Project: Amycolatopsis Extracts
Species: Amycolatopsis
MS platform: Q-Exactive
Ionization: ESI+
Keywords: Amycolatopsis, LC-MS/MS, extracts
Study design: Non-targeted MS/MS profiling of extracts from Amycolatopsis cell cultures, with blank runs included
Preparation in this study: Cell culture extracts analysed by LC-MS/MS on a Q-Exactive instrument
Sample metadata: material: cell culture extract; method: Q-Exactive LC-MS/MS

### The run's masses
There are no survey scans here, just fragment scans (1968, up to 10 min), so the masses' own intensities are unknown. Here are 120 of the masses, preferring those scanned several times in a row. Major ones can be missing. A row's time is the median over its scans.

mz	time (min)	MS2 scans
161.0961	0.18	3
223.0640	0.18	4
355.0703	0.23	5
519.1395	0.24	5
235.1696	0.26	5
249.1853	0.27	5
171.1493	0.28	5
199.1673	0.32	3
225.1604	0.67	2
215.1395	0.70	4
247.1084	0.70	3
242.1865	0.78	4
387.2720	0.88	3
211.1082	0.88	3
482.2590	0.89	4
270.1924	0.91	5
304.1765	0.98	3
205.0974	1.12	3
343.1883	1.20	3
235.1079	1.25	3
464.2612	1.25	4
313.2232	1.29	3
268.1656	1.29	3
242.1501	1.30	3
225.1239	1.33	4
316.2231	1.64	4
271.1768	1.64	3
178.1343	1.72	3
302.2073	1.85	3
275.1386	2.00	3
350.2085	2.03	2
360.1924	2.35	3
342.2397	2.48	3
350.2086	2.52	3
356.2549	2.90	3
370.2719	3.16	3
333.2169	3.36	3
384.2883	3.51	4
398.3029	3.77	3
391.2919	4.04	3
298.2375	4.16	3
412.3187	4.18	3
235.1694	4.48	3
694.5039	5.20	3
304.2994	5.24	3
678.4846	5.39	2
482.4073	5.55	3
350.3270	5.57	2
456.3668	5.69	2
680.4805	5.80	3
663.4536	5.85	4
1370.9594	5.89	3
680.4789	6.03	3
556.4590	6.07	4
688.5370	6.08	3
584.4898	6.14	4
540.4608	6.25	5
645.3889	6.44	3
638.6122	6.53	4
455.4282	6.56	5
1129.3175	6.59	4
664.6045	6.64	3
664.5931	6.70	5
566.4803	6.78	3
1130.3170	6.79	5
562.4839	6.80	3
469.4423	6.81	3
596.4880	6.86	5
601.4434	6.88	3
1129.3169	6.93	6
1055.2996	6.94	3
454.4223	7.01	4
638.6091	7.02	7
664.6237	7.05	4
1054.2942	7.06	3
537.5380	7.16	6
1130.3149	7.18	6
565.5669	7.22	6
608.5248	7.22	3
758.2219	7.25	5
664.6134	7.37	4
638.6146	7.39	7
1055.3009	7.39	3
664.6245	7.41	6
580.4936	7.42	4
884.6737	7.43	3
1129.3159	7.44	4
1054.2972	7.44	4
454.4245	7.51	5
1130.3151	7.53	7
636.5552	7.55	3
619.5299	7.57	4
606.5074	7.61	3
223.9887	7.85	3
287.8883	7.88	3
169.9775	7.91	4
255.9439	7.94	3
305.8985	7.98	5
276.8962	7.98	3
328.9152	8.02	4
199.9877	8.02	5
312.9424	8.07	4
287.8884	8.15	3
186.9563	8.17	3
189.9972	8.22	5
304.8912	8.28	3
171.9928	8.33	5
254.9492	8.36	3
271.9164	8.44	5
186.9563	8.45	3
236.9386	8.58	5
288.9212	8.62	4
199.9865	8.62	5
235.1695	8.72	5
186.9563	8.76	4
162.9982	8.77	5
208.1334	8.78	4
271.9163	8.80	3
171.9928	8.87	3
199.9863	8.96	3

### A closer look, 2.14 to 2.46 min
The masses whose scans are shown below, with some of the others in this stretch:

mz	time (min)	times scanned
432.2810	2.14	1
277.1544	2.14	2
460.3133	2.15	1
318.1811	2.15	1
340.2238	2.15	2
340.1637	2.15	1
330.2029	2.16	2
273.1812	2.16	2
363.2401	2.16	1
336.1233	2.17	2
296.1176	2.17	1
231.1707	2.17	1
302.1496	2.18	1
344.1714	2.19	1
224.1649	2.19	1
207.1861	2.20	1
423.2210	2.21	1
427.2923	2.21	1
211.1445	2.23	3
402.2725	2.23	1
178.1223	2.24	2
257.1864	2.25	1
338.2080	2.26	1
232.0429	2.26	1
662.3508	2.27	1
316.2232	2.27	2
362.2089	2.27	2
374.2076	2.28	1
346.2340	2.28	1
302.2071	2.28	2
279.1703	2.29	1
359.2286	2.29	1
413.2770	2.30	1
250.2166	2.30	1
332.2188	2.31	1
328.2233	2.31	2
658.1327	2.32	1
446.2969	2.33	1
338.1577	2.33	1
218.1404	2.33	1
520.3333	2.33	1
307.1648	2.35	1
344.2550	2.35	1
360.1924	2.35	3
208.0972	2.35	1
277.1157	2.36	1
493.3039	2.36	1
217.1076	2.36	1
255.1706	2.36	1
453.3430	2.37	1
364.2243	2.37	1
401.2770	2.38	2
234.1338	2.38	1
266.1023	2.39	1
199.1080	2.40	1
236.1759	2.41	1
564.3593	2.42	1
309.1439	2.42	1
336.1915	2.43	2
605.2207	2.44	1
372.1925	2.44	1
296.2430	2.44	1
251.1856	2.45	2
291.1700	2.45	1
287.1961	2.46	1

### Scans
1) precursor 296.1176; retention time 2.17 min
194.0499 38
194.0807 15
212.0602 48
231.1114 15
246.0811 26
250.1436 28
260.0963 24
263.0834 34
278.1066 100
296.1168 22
Tentative composition C12H18N5O2S+. Estimated probability 0.81.
Annotated peaks:
  194.0499 C7H8N5S+
  194.0807 C8H10N4O2+•
  212.0602 C7H10N5OS+ (loss of C5H8O)
  231.1114 C11H13N5O+•
  246.0811 C11H12N5S+
  250.1436 C12H18N4O2+•
  260.0963 C12H14N5S+ (loss of 2 H2O)
  263.0834 C11H13N5OS+•
  278.1066 C12H16N5OS+ (loss of H2O)
  296.1168 C12H18N5O2S+ precursor

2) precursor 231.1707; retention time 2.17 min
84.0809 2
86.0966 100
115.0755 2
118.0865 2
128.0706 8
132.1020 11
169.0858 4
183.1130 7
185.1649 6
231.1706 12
[M+H]+ of C11H22N2O3; a weak lead is H-Ile-Val-OH, CCC(C)C(N)C(=O)NC(C(=O)O)C(C)C or something close to it. Estimated probability 0.55.
Possible structures for C11H22N2O3 [M+H]+ (probability):
  25% H-Ile-Val-OH, CCC(C)C(N)C(=O)NC(C(=O)O)C(C)C
  6% Leucylvaline, CC(C)CC(N)C(=O)NC(C(=O)O)C(C)C
  69% something else
Annotated peaks:
  86.0966 C5H12N+
  128.0706 C6H10NO2+
  132.1020 C6H14NO2+ (loss of C5H9NO)
  183.1130 C9H15N2O2+
  185.1649 C10H21N2O+ (loss of CH2O2)
  231.1706 C11H23N2O3+ precursor

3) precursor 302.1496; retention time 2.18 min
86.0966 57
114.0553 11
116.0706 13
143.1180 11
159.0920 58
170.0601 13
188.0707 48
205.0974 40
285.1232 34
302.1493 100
[M+H]+ of C16H19N3O3; a weak lead is trp-pro, NC(Cc1c[nH]c2ccccc12)C(=O)N1CCCC1C(=O)O or something close to it. This scan alone may not settle the call. Estimated probability 0.64.
Possible structures for C16H19N3O3 [M+H]+ (probability):
  44% trp-pro, NC(Cc1c[nH]c2ccccc12)C(=O)N1CCCC1C(=O)O
  56% something else
Annotated peaks:
  86.0966 C5H12N+
  114.0553 C5H8NO2+
  116.0706 C5H10NO2+
  143.1180 C7H15N2O+
  159.0920 C10H11N2+
  170.0601 C11H8NO+
  188.0707 C11H10NO2+
  205.0974 C11H13N2O2+ (loss of C5H7NO)
  285.1232 C16H17N2O3+ (loss of NH3)
  302.1493 C16H20N3O3+ precursor

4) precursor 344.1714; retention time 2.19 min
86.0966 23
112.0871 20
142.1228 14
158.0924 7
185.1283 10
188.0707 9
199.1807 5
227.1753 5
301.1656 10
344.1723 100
Losses from the precursor: HNCO to 301.1656. Fragments with one fitting formula: 158.0924 C6H12N3O2+, 142.1228 C8H16NO+, 112.0871 C5H10N3+, 86.0966 C5H12N+. Commonly read as 86.0966 (leucine or isoleucine immonium), though other structures fit. Candidate ion formulas, none certain: C17H22N5O3+ 0.19.

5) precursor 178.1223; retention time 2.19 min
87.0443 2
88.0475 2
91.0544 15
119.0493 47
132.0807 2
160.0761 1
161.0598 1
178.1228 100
Ion formula C11H16NO+; adduct and structure open. Estimated probability 1.00.
Annotated peaks:
  91.0544 C7H7+ (loss of C4H9NO)
  119.0493 C8H7O+ (loss of C3H9N)
  132.0807 C9H10N+ (loss of C2H6O)
  178.1228 C11H16NO+ precursor

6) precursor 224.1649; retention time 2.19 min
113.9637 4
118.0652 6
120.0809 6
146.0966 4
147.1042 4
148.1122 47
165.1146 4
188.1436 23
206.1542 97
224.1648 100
Likely formula C13H21NO2 ([M+H]+, ion C13H22NO2+). Estimated probability 0.99.
Possible structures for C13H21NO2 [M+H]+ (probability):
  34% 1-[N-(2-hydroxypropyl)-4-methylanilino]propan-2-ol, Cc1ccc(N(CC(C)O)CC(C)O)cc1
  15% 1-[N-(2-hydroxypropyl)-3-methylanilino]propan-2-ol, Cc1cccc(N(CC(C)O)CC(C)O)c1
  6% 1-[N-(2-hydroxypropyl)-2-methylanilino]propan-2-ol, Cc1ccccc1N(CC(C)O)CC(C)O
  45% something else
Annotated peaks:
  118.0652 C8H8N+
  120.0809 C8H10N+
  146.0966 C10H12N+
  148.1122 C10H14N+ (loss of C3H8O2)
  188.1436 C13H18N+ (loss of 2 H2O)
  206.1542 C13H20NO+ (loss of H2O)
  224.1648 C13H22NO2+ precursor

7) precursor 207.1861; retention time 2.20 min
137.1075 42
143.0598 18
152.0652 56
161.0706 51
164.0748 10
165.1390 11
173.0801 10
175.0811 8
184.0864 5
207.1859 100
Losses from the precursor: C3H6 to 165.1390. Fragments with one fitting formula: 165.1390 C10H17N2+, 137.1075 C8H13N2+.

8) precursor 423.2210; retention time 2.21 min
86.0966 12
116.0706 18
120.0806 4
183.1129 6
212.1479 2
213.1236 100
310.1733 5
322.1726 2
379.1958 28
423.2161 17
Fragments with one fitting formula: 116.0706 C5H10NO2+, 86.0966 C5H12N+.

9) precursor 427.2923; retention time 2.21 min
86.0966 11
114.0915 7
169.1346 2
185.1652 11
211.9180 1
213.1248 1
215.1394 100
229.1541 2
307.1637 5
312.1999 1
Likely formula C21H38N4O5 ([M+H]+, ion C21H39N4O5+). Estimated probability 0.98. Class: Polypeptides.
Annotated peaks:
  86.0966 C5H12N+
  114.0915 C6H12NO+
  185.1652 C10H21N2O+
  215.1394 C10H19N2O3+

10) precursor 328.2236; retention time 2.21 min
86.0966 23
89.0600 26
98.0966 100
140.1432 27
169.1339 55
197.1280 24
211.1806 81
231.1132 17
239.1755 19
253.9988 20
Ion formula C16H30N3O4+; adduct and structure open. Estimated probability 0.98.
Annotated peaks:
  86.0966 C5H12N+
  98.0966 C6H12N+
  140.1432 C9H18N+
  169.1339 C9H17N2O+
  197.1280 C10H17N2O2+
  211.1806 C12H23N2O+
  239.1755 C13H23N2O2+ (loss of C3H7NO2)

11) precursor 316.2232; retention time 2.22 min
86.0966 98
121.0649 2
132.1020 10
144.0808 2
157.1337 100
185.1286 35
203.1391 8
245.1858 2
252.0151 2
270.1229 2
Likely formula C15H29N3O4 ([M+H]+, ion C15H30N3O4+). Estimated probability 0.99.
Possible structures for C15H29N3O4 [M+H]+ (probability):
  8% Ala-Ile-Ile, CCC(C)C(NC(=O)C(NC(=O)C(C)N)C(C)CC)C(=O)O
  6% Ala-Ile-Leu, CCC(C)C(NC(=O)C(C)N)C(=O)NC(CC(C)C)C(=O)O
  5% Ala-Leu-Ile, CCC(C)C(NC(=O)C(CC(C)C)NC(=O)C(C)N)C(=O)O
  3% Ala-Leu-Leu, CC(C)CC(NC(=O)C(CC(C)C)NC(=O)C(C)N)C(=O)O
  78% something else
Annotated peaks:
  86.0966 C5H12N+
  132.1020 C6H14NO2+
  157.1337 C8H17N2O+
  185.1286 C9H17N2O2+
  203.1391 C9H19N2O3+

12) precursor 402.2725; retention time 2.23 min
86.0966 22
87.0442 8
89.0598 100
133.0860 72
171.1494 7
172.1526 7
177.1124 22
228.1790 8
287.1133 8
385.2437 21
Ion formula C17H40NO9+; adduct and structure open. Estimated probability 0.99.
Annotated peaks:
  87.0442 C4H7O2+
  89.0598 C4H9O2+
  133.0860 C6H13O3+
  177.1124 C8H17O4+
  385.2437 C17H37O9+ (loss of NH3)

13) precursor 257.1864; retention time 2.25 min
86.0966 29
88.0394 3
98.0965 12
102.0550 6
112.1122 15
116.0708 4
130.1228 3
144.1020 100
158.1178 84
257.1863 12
Ion formula C13H25N2O3+; adduct and structure open. Estimated probability 1.00. Class: Carboxylic acids and derivatives.
Annotated peaks:
  86.0966 C5H12N+
  98.0965 C6H12N+
  102.0550 C4H8NO2+
  112.1122 C7H14N+
  144.1020 C7H14NO2+
  158.1178 C8H16NO2+ (loss of C5H9NO)
  257.1863 C13H25N2O3+ precursor

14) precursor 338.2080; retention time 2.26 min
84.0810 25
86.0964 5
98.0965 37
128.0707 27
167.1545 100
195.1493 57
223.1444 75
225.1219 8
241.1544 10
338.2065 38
Likely formula C17H27N3O4 ([M+H]+, ion C17H28N3O4+). Estimated probability 0.96.
Annotated peaks:
  84.0810 C5H10N+
  86.0964 C5H12N+
  98.0965 C6H12N+
  128.0707 C6H10NO2+
  167.1545 C10H19N2+
  195.1493 C11H19N2O+
  223.1444 C12H19N2O2+
  241.1544 C12H21N2O3+ (loss of C5H7NO)
  338.2065 C17H28N3O4+ precursor

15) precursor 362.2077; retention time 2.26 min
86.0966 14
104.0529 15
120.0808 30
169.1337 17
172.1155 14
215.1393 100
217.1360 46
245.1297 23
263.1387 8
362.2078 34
Likely formula C19H27N3O4 ([M+H]+, ion C19H28N3O4+). Estimated probability 0.93.
Possible structures for C19H27N3O4 [M+H]+ (probability):
  49% Val-Pro-Phe, CC(C)C(N)C(=O)N1CCCC1C(=O)NC(Cc1ccccc1)C(=O)O
  4% Val-Phe-Pro, CC(C)C(N)C(=O)NC(Cc1ccccc1)C(=O)N1CCCC1C(=O)O
  4% Phe-Pro-Val, CC(C)C(NC(=O)C1CCCN1C(=O)C(N)Cc1ccccc1)C(=O)O
  43% something else
Annotated peaks:
  86.0966 C5H12N+
  120.0808 C8H10N+
  169.1337 C9H17N2O+
  215.1393 C10H19N2O3+
  245.1297 C14H17N2O2+
  263.1387 C14H19N2O3+ (loss of C5H9NO)
  362.2078 C19H28N3O4+ precursor

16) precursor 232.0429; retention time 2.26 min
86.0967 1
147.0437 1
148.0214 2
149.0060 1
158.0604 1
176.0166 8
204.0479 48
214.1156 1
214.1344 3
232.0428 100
Likely formula C12H9NO2S ([M+H]+, ion C12H10NO2S+). Estimated probability 0.76.
Possible structures for C12H9NO2S [M+H]+ (probability):
  11% 3-methoxypyrido[2,1-b][1,3]benzothiazol-1-one, COc1cc(=O)n2c(c1)sc1ccccc12
  5% 2-(4-methyl-1,3-thiazol-2-yl)-1-benzofuran-5-ol, Cc1csc(-c2cc3cc(O)ccc3o2)n1
  84% something else
Annotated peaks:
  176.0166 C9H6NOS+ (loss of C3H4O)
  204.0479 C11H10NOS+ (loss of CO)
  232.0428 C12H10NO2S+ precursor

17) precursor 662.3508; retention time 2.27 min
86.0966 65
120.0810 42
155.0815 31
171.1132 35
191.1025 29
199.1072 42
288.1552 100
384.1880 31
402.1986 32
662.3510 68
Likely formula C31H47N7O9 ([M+H]+, ion C31H48N7O9+). Estimated probability 0.98. Class: Polypeptides.
Annotated peaks:
  86.0966 C5H12N+
  120.0810 C8H10N+
  155.0815 C7H11N2O2+
  171.1132 C8H15N2O2+
  191.1025 C7H15N2O4+
  199.1072 C9H15N2O3+
  288.1552 C12H22N3O5+
  384.1880 C16H26N5O6+
  402.1986 C16H28N5O7+
  662.3510 C31H48N7O9+ precursor

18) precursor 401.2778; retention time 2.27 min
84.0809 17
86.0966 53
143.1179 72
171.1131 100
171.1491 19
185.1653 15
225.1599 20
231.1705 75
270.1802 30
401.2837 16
Likely formula C19H36N4O5 ([M+H]+, ion C19H37N4O5+). Estimated probability 0.93.
Annotated peaks:
  84.0809 C5H10N+
  86.0966 C5H12N+
  143.1179 C7H15N2O+
  171.1131 C8H15N2O2+
  171.1491 C9H19N2O+
  185.1653 C10H21N2O+
  225.1599 C12H21N2O2+
  231.1705 C11H23N2O3+
  270.1802 C13H24N3O3+

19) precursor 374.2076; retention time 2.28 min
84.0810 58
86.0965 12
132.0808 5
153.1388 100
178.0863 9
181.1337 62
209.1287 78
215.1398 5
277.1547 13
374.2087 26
Likely formula C20H27N3O4 ([M+H]+, ion C20H28N3O4+). Estimated probability 0.88.
Annotated peaks:
  84.0810 C5H10N+
  86.0965 C5H12N+
  132.0808 C9H10N+
  153.1388 C9H17N2+
  178.0863 C10H12NO2+
  181.1337 C10H17N2O+
  209.1287 C11H17N2O2+
  215.1398 C10H19N2O3+
  277.1547 C15H21N2O3+ (loss of C5H7NO)
  374.2087 C20H28N3O4+ precursor

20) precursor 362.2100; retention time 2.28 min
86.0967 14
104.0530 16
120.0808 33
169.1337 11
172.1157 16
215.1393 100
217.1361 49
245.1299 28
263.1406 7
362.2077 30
Likely formula C19H27N3O4 ([M+H]+, ion C19H28N3O4+). Estimated probability 0.93.
Possible structures for C19H27N3O4 [M+H]+ (probability):
  49% Val-Pro-Phe, CC(C)C(N)C(=O)N1CCCC1C(=O)NC(Cc1ccccc1)C(=O)O
  4% Val-Phe-Pro, CC(C)C(N)C(=O)NC(Cc1ccccc1)C(=O)N1CCCC1C(=O)O
  4% Phe-Pro-Val, CC(C)C(NC(=O)C1CCCN1C(=O)C(N)Cc1ccccc1)C(=O)O
  43% something else
Annotated peaks:
  86.0967 C5H12N+
  120.0808 C8H10N+
  169.1337 C9H17N2O+
  215.1393 C10H19N2O3+
  245.1299 C14H17N2O2+
  263.1406 C14H19N2O3+ (loss of C5H9NO)
  362.2077 C19H28N3O4+ precursor

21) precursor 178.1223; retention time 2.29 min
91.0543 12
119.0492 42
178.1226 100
Ion formula C11H16NO+; adduct and structure open. Estimated probability 1.00.
Annotated peaks:
  91.0543 C7H7+ (loss of C4H9NO)
  119.0492 C8H7O+ (loss of C3H9N)
  178.1226 C11H16NO+ precursor

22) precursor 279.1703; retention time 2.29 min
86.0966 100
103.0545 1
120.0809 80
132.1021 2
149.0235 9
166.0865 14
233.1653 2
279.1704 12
[M+H]+ of C15H22N2O3; a weak lead is H-Leu-Phe-OH, CC(C)CC(N)C(=O)NC(Cc1ccccc1)C(=O)O or something close to it. Estimated probability 0.53.
Annotated peaks:
  86.0966 C5H12N+
  120.0809 C8H10N+
  149.0235 C8H5O3+
  166.0865 C9H12NO2+
  279.1704 C15H23N2O3+ precursor

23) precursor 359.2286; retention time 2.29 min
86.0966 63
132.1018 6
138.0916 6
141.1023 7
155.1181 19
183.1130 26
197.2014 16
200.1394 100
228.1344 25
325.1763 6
[M+H]+ of C16H30N4O5; a weak lead is Asn-Leu-Ile, CCC(C)C(NC(=O)C(CC(C)C)NC(=O)C(N)CC(N)=O)C(=O)O or something close to it. Estimated probability 0.52.
Annotated peaks:
  86.0966 C5H12N+
  132.1018 C6H14NO2+
  138.0916 C8H12NO+
  141.1023 C7H13N2O+
  155.1181 C8H15N2O+
  183.1130 C9H15N2O2+
  197.2014 C12H25N2+
  200.1394 C9H18N3O2+
  228.1344 C10H18N3O3+

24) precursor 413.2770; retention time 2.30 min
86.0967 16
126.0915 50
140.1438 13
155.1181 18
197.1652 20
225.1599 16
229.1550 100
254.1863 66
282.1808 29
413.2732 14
Likely formula C20H36N4O5 ([M+H]+, ion C20H37N4O5+). Estimated probability 0.94.
Annotated peaks:
  86.0967 C5H12N+
  126.0915 C7H12NO+
  140.1438 C9H18N+
  155.1181 C8H15N2O+
  197.1652 C11H21N2O+
  225.1599 C12H21N2O2+
  229.1550 C11H21N2O3+
  254.1863 C13H24N3O2+
  282.1808 C14H24N3O3+
  413.2732 C20H37N4O5+ precursor

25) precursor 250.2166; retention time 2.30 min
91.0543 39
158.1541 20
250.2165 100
Likely formula C16H28NO ([M]+, ion C16H28NO+). Estimated probability 0.86.
Possible structures for C16H28NO [M]+ (probability):
  21% C[N+](C)(CCCCCCCO)Cc1ccccc1 (in silico)
  79% something else
Annotated peaks:
  91.0543 C7H7+
  158.1541 C9H20NO+ (loss of C7H8)
  250.2165 C16H28NO+ precursor

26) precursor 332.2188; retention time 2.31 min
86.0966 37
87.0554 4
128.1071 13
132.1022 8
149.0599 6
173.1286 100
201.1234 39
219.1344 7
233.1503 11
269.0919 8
Likely formula C15H29N3O5 ([M+H]+, ion C15H30N3O5+). Estimated probability 0.97. Class: Carboxylic acids and derivatives.
Possible structures for C15H29N3O5 [M+H]+ (probability):
  16% Ser-Ile-Ile, CCC(C)C(NC(=O)C(NC(=O)C(N)CO)C(C)CC)C(=O)O
  10% Ser-Ile-Leu, CCC(C)C(NC(=O)C(N)CO)C(=O)NC(CC(C)C)C(=O)O
  4% Ser-Leu-Leu, CC(C)CC(NC(=O)C(CC(C)C)NC(=O)C(N)CO)C(=O)O
  4% Ser-Leu-Ile, CCC(C)C(NC(=O)C(CC(C)C)NC(=O)C(N)CO)C(=O)O
  66% something else
Annotated peaks:
  86.0966 C5H12N+
  87.0554 C3H7N2O+
  128.1071 C7H14NO+
  132.1022 C6H14NO2+
  149.0599 C9H9O2+
  173.1286 C8H17N2O2+
  201.1234 C9H17N2O3+
  219.1344 C9H19N2O4+
  233.1503 C10H21N2O4+ (loss of C5H9NO)

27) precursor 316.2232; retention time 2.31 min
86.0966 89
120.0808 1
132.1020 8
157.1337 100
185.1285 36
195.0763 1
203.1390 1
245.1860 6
Likely formula C15H29N3O4 ([M+H]+, ion C15H30N3O4+). Estimated probability 0.99.
Possible structures for C15H29N3O4 [M+H]+ (probability):
  8% Ala-Ile-Ile, CCC(C)C(NC(=O)C(NC(=O)C(C)N)C(C)CC)C(=O)O
  6% Ala-Ile-Leu, CCC(C)C(NC(=O)C(C)N)C(=O)NC(CC(C)C)C(=O)O
  5% Ala-Leu-Ile, CCC(C)C(NC(=O)C(CC(C)C)NC(=O)C(C)N)C(=O)O
  3% Ala-Leu-Leu, CC(C)CC(NC(=O)C(CC(C)C)NC(=O)C(C)N)C(=O)O
  78% something else
Annotated peaks:
  86.0966 C5H12N+
  132.1020 C6H14NO2+
  157.1337 C8H17N2O+
  185.1285 C9H17N2O2+
  245.1860 C12H25N2O3+ (loss of C3H5NO)

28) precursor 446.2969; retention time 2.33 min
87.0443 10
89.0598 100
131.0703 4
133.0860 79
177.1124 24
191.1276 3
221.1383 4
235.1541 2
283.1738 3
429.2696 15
Likely formula C19H40O10 ([M+NH4]+, ion C19H44NO10+). Estimated probability 0.99.
Possible structures for C19H40O10 [M+NH4]+ (probability):
  27% CC(O)COCCOCCOCCOCCOCCOCCOCCOCCO
  9% CC(CO)OCCOCCOCCOCCOCCOCCOCCOCCO (in silico)
  7% nonaethylene glycol monomethyl ether, COCCOCCOCCOCCOCCOCCOCCOCCOCCO
  4% OCCCOCCOCCOCCOCCOCCOCCOCCOCCO (in silico)
  53% something else
Annotated peaks:
  87.0443 C4H7O2+
  89.0598 C4H9O2+
  131.0703 C6H11O3+
  133.0860 C6H13O3+
  177.1124 C8H17O4+
  221.1383 C10H21O5+
  429.2696 C19H41O10+ (loss of NH3)

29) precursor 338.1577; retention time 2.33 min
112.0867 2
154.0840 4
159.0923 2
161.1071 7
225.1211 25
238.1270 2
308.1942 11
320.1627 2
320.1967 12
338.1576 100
Fragments with one fitting formula: 161.1071 C10H13N2+, 159.0923 C10H11N2+, 112.0867 C5H10N3+.

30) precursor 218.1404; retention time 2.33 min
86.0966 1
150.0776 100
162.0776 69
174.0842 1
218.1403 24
Tentatively 9-methyl-N-(3-methylbut-2-enyl)purin-6-amine, CC(C)=CCNc1ncnc2c1ncn2C (C11H15N5, [M+H]+). Estimated probability 0.51.
Possible structures for C11H15N5 [M+H]+ (probability):
  51% 9-methyl-N-(3-methylbut-2-enyl)purin-6-amine, CC(C)=CCNc1ncnc2c1ncn2C
  7% CC(C)=CCNc1ncnc2c1cnn2C
  7% 7-methyl-N-(3-methylbut-2-enyl)purin-6-amine, CC(C)=CCNc1ncnc2ncn(C)c12
  35% something else
Annotated peaks:
  150.0776 C6H8N5+ (loss of C5H8)
  162.0776 C7H8N5+ (loss of C4H8)
  218.1403 C11H16N5+ precursor

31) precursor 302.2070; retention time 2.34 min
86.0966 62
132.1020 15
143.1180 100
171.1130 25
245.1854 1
Likely formula C14H27N3O4 ([M+H]+, ion C14H28N3O4+). Estimated probability 0.99.
Possible structures for C14H27N3O4 [M+H]+ (probability):
  17% Gly-Ile-Ile, CCC(C)C(NC(=O)C(NC(=O)CN)C(C)CC)C(=O)O
  5% Gly-Leu-Ile, CCC(C)C(NC(=O)C(CC(C)C)NC(=O)CN)C(=O)O
  4% Gly-Ile-Leu, CCC(C)C(NC(=O)CN)C(=O)NC(CC(C)C)C(=O)O
  74% something else
Annotated peaks:
  86.0966 C5H12N+
  132.1020 C6H14NO2+
  143.1180 C7H15N2O+
  171.1130 C8H15N2O2+

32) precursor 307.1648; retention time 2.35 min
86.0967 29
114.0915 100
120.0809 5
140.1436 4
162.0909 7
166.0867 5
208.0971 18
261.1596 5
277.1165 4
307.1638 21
Likely formula C16H22N2O4 ([M+H]+, ion C16H23N2O4+). Estimated probability 0.98. Class: Carboxylic acids and derivatives.
Possible structures for C16H22N2O4 [M+H]+ (probability):
  7% Acetyl-valyl-phenylalanine, CC(=O)NC(C(=O)NC(Cc1ccccc1)C(=O)O)C(C)C
  6% acetyl-phenylalanylvaline, CC(=O)NC(Cc1ccccc1)C(=O)NC(C(=O)O)C(C)C
  87% something else
Annotated peaks:
  86.0967 C5H12N+
  114.0915 C6H12NO+
  120.0809 C8H10N+
  140.1436 C9H18N+
  162.0909 C10H12NO+
  166.0867 C9H12NO2+
  208.0971 C11H14NO3+ (loss of C5H9NO)
  261.1596 C15H21N2O2+ (loss of CH2O2)
  307.1638 C16H23N2O4+ precursor

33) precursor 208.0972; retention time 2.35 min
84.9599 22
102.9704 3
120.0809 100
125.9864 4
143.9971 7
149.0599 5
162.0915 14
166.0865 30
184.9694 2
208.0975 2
N-acetylphenylalanine, C11H13NO3, [M+H]+, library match (level 2). SMILES c1(CC(NC(C)=O)C(=O)O)ccccc1.
Annotated peaks:
  120.0809 C8H10N+ phenylalanine immonium
  149.0599 C9H9O2+ from *C(Cc1ccccc1)C(=O)O
  162.0915 C10H12NO+ (loss of CH2O2)
  166.0865 C9H12NO2+ (loss of C2H2O)
  208.0975 C11H14NO3+ precursor

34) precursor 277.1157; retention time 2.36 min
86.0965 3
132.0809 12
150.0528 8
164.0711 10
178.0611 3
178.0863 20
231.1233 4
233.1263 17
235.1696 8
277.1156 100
Likely formula C12H18N2O4 ([M+Na]+, ion C12H18N2NaO4+). Estimated probability 0.73.
Annotated peaks:
  86.0965 C5H12N+
  132.0809 C9H10N+
  150.0528 C6H9NNaO2+
  164.0711 C9H10NO2+
  178.0863 C10H12NO2+ (loss of C2H6NNaO2)
  233.1263 C11H18N2NaO2+ (loss of CO2)
  277.1156 C12H18N2NaO4+ precursor

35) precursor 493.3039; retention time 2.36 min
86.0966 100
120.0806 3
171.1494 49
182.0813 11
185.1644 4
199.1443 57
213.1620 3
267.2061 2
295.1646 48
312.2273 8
Likely formula C25H40N4O6 ([M+H]+, ion C25H41N4O6+). Estimated probability 0.97.
Possible structures for C25H40N4O6 [M+H]+ (probability):
  13% CCC(C)C(NC(=O)C(NC(=O)C(N)C(C)C)C(C)C)C(=O)NC(Cc1ccc(O)cc1)C(=O)O (in silico)
  4% CC(C)CC(NC(=O)C(NC(=O)C(N)C(C)C)C(C)C)C(=O)NC(Cc1ccc(O)cc1)C(=O)O (in silico)
  83% something else
Annotated peaks:
  86.0966 C5H12N+
  171.1494 C9H19N2O+
  182.0813 C9H12NO3+
  185.1644 C10H21N2O+
  199.1443 C10H19N2O2+
  295.1646 C15H23N2O4+
  312.2273 C16H30N3O3+

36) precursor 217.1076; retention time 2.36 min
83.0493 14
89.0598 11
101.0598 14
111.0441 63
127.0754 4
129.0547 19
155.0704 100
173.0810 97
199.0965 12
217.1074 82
Ion formula C10H17O5+; adduct and structure open. Estimated probability 0.99.
Annotated peaks:
  83.0493 C5H7O+
  89.0598 C4H9O2+
  101.0598 C5H9O2+
  111.0441 C6H7O2+
  127.0754 C7H11O2+ (loss of C3H6O3)
  129.0547 C6H9O3+ (loss of C4H8O2)
  155.0704 C8H11O3+ (loss of C2H6O2)
  173.0810 C8H13O4+ (loss of C2H4O)
  199.0965 C10H15O4+ (loss of H2O)
  217.1074 C10H17O5+ precursor

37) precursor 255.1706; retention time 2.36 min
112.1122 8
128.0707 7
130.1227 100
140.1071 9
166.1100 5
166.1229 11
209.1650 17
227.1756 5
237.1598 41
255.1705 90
Likely formula C13H22N2O3 ([M+H]+, ion C13H23N2O3+). Estimated probability 0.77.
Annotated peaks:
  112.1122 C7H14N+
  128.0707 C6H10NO2+
  130.1227 C7H16NO+
  140.1071 C8H14NO+
  166.1229 C10H16NO+ (loss of C3H7NO2)
  209.1650 C12H21N2O+ (loss of CH2O2)
  227.1756 C12H23N2O2+ (loss of CO)
  237.1598 C13H21N2O2+ (loss of H2O)
  255.1705 C13H23N2O3+ precursor

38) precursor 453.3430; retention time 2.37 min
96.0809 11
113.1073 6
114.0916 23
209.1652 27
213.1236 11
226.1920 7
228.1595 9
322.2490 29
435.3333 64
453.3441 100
Ion formula C24H45N4O4+; adduct and structure open. Estimated probability 0.99.
Annotated peaks:
  96.0809 C6H10N+
  113.1073 C6H13N2+
  114.0916 C6H12NO+
  209.1652 C12H21N2O+
  213.1236 C10H17N2O3+
  226.1920 C12H24N3O+
  228.1595 C12H22NO3+
  322.2490 C18H32N3O2+
  435.3333 C24H43N4O3+ (loss of H2O)
  453.3441 C24H45N4O4+ precursor

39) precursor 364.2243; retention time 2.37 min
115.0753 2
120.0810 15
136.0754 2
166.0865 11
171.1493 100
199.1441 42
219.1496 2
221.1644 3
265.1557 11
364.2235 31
[M+H]+ of C19H29N3O4; probably Val-Val-Phe, CC(C)C(N)C(=O)NC(C(=O)NC(Cc1ccccc1)C(=O)O)C(C)C or a near isomer. Estimated probability 0.74. Class: Polypeptides.
Annotated peaks:
  120.0810 C8H10N+
  166.0865 C9H12NO2+
  171.1493 C9H19N2O+
  199.1441 C10H19N2O2+
  265.1557 C14H21N2O3+ (loss of C5H9NO)
  364.2235 C19H30N3O4+ precursor

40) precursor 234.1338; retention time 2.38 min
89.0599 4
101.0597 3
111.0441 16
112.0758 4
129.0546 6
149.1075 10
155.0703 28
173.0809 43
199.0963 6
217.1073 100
Ion formula C10H20NO5+; adduct and structure open. Estimated probability 1.00.
Annotated peaks:
  89.0599 C4H9O2+
  111.0441 C6H7O2+
  129.0546 C6H9O3+
  155.0703 C8H11O3+
  173.0809 C8H13O4+ (loss of C2H7NO)
  199.0963 C10H15O4+ (loss of H2O + NH3)
  217.1073 C10H17O5+ (loss of NH3)

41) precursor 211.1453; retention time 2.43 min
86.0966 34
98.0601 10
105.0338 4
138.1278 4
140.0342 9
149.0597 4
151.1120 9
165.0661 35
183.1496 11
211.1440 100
Ion formula C11H19N2O2+; adduct and structure open. This scan alone may not settle the call. Estimated probability 0.95.
Annotated peaks:
  86.0966 C5H12N+
  98.0601 C5H8NO+
  105.0338 C7H5O+
  138.1278 C9H16N+ (loss of C2H3NO2)
  151.1120 C10H15O+ (loss of CH4N2O)
  183.1496 C10H19N2O+ (loss of CO)
  211.1440 C11H19N2O2+ precursor

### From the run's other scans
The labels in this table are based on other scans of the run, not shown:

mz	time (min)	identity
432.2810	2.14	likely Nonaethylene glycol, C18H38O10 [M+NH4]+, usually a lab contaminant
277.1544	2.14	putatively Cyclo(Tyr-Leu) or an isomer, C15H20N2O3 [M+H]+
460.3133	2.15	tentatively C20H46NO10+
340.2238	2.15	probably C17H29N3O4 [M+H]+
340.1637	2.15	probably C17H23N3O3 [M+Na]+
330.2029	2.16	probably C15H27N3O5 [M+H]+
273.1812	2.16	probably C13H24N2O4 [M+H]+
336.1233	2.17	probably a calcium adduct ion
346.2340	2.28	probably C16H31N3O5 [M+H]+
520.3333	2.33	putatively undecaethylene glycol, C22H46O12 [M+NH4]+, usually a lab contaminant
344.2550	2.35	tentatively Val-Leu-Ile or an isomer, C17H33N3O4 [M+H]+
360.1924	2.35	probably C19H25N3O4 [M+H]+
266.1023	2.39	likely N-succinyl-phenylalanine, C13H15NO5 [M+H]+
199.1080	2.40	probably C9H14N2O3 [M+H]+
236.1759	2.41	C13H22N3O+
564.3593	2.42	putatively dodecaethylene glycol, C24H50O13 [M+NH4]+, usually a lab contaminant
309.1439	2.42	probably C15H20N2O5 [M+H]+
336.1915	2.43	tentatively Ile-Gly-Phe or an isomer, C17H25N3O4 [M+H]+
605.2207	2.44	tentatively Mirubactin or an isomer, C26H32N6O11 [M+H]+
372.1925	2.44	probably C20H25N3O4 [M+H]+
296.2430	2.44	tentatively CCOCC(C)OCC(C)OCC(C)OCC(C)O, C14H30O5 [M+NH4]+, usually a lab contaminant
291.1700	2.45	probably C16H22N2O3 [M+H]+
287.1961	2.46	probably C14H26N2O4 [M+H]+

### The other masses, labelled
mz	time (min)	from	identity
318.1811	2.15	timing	probably [M+H]+ of the molecule that gives 340.1637 (C17H23N3O3)
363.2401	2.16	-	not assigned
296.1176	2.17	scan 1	tentatively C12H18N5O2S+
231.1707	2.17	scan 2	tentatively H-Ile-Val-OH or an isomer, C11H22N2O3 [M+H]+
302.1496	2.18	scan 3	tentatively trp-pro or an isomer, C16H19N3O3 [M+H]+
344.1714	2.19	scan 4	not assigned
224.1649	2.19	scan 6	probably C13H21NO2 [M+H]+
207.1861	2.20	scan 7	not assigned
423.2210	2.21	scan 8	not assigned
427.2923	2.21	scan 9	probably C21H38N4O5 [M+H]+
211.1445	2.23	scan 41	probably C11H19N2O2+
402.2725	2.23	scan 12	C17H40NO9+
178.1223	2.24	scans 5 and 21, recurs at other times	C11H16NO+ (perhaps background, or a peak's tail)
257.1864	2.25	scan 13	C13H25N2O3+
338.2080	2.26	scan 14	probably C17H27N3O4 [M+H]+
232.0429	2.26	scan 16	probably C12H9NO2S [M+H]+
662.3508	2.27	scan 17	probably C31H47N7O9 [M+H]+
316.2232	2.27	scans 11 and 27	probably C15H29N3O4 [M+H]+
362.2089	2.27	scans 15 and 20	probably C19H27N3O4 [M+H]+
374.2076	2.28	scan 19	probably C20H27N3O4 [M+H]+
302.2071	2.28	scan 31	probably C14H27N3O4 [M+H]+
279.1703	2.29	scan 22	tentatively H-Leu-Phe-OH or an isomer, C15H22N2O3 [M+H]+
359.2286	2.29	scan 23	tentatively Asn-Leu-Ile or an isomer, C16H30N4O5 [M+H]+
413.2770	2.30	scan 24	probably C20H36N4O5 [M+H]+
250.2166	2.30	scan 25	probably C16H28NO [M]+
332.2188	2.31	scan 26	probably C15H29N3O5 [M+H]+
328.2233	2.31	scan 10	C16H30N3O4+
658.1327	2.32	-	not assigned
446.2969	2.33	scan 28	probably C19H40O10 [M+NH4]+, in a PEG-type series, so probably a contaminant
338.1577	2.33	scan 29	not assigned
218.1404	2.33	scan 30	tentatively 9-methyl-N-(3-methylbut-2-enyl)purin-6-amine, C11H15N5 [M+H]+
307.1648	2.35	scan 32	probably C16H22N2O4 [M+H]+
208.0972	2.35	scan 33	putatively N-acetylphenylalanine, C11H13NO3 [M+H]+
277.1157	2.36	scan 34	probably C12H18N2O4 [M+Na]+
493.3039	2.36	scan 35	probably C25H40N4O6 [M+H]+
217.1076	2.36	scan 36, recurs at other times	C10H17O5+ (perhaps background, or a peak's tail)
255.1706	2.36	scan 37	probably C13H22N2O3 [M+H]+
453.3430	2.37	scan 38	C24H45N4O4+
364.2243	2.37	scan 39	likely Val-Val-Phe or an isomer, C19H29N3O4 [M+H]+
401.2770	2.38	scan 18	probably C19H36N4O5 [M+H]+
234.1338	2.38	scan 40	C10H20NO5+
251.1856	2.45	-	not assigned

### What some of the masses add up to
- At 2.15 min, 2 masses probably come from one molecule, C17H23N3O3: 340.1637 [M+Na]+ and 318.1811 [M+H]+.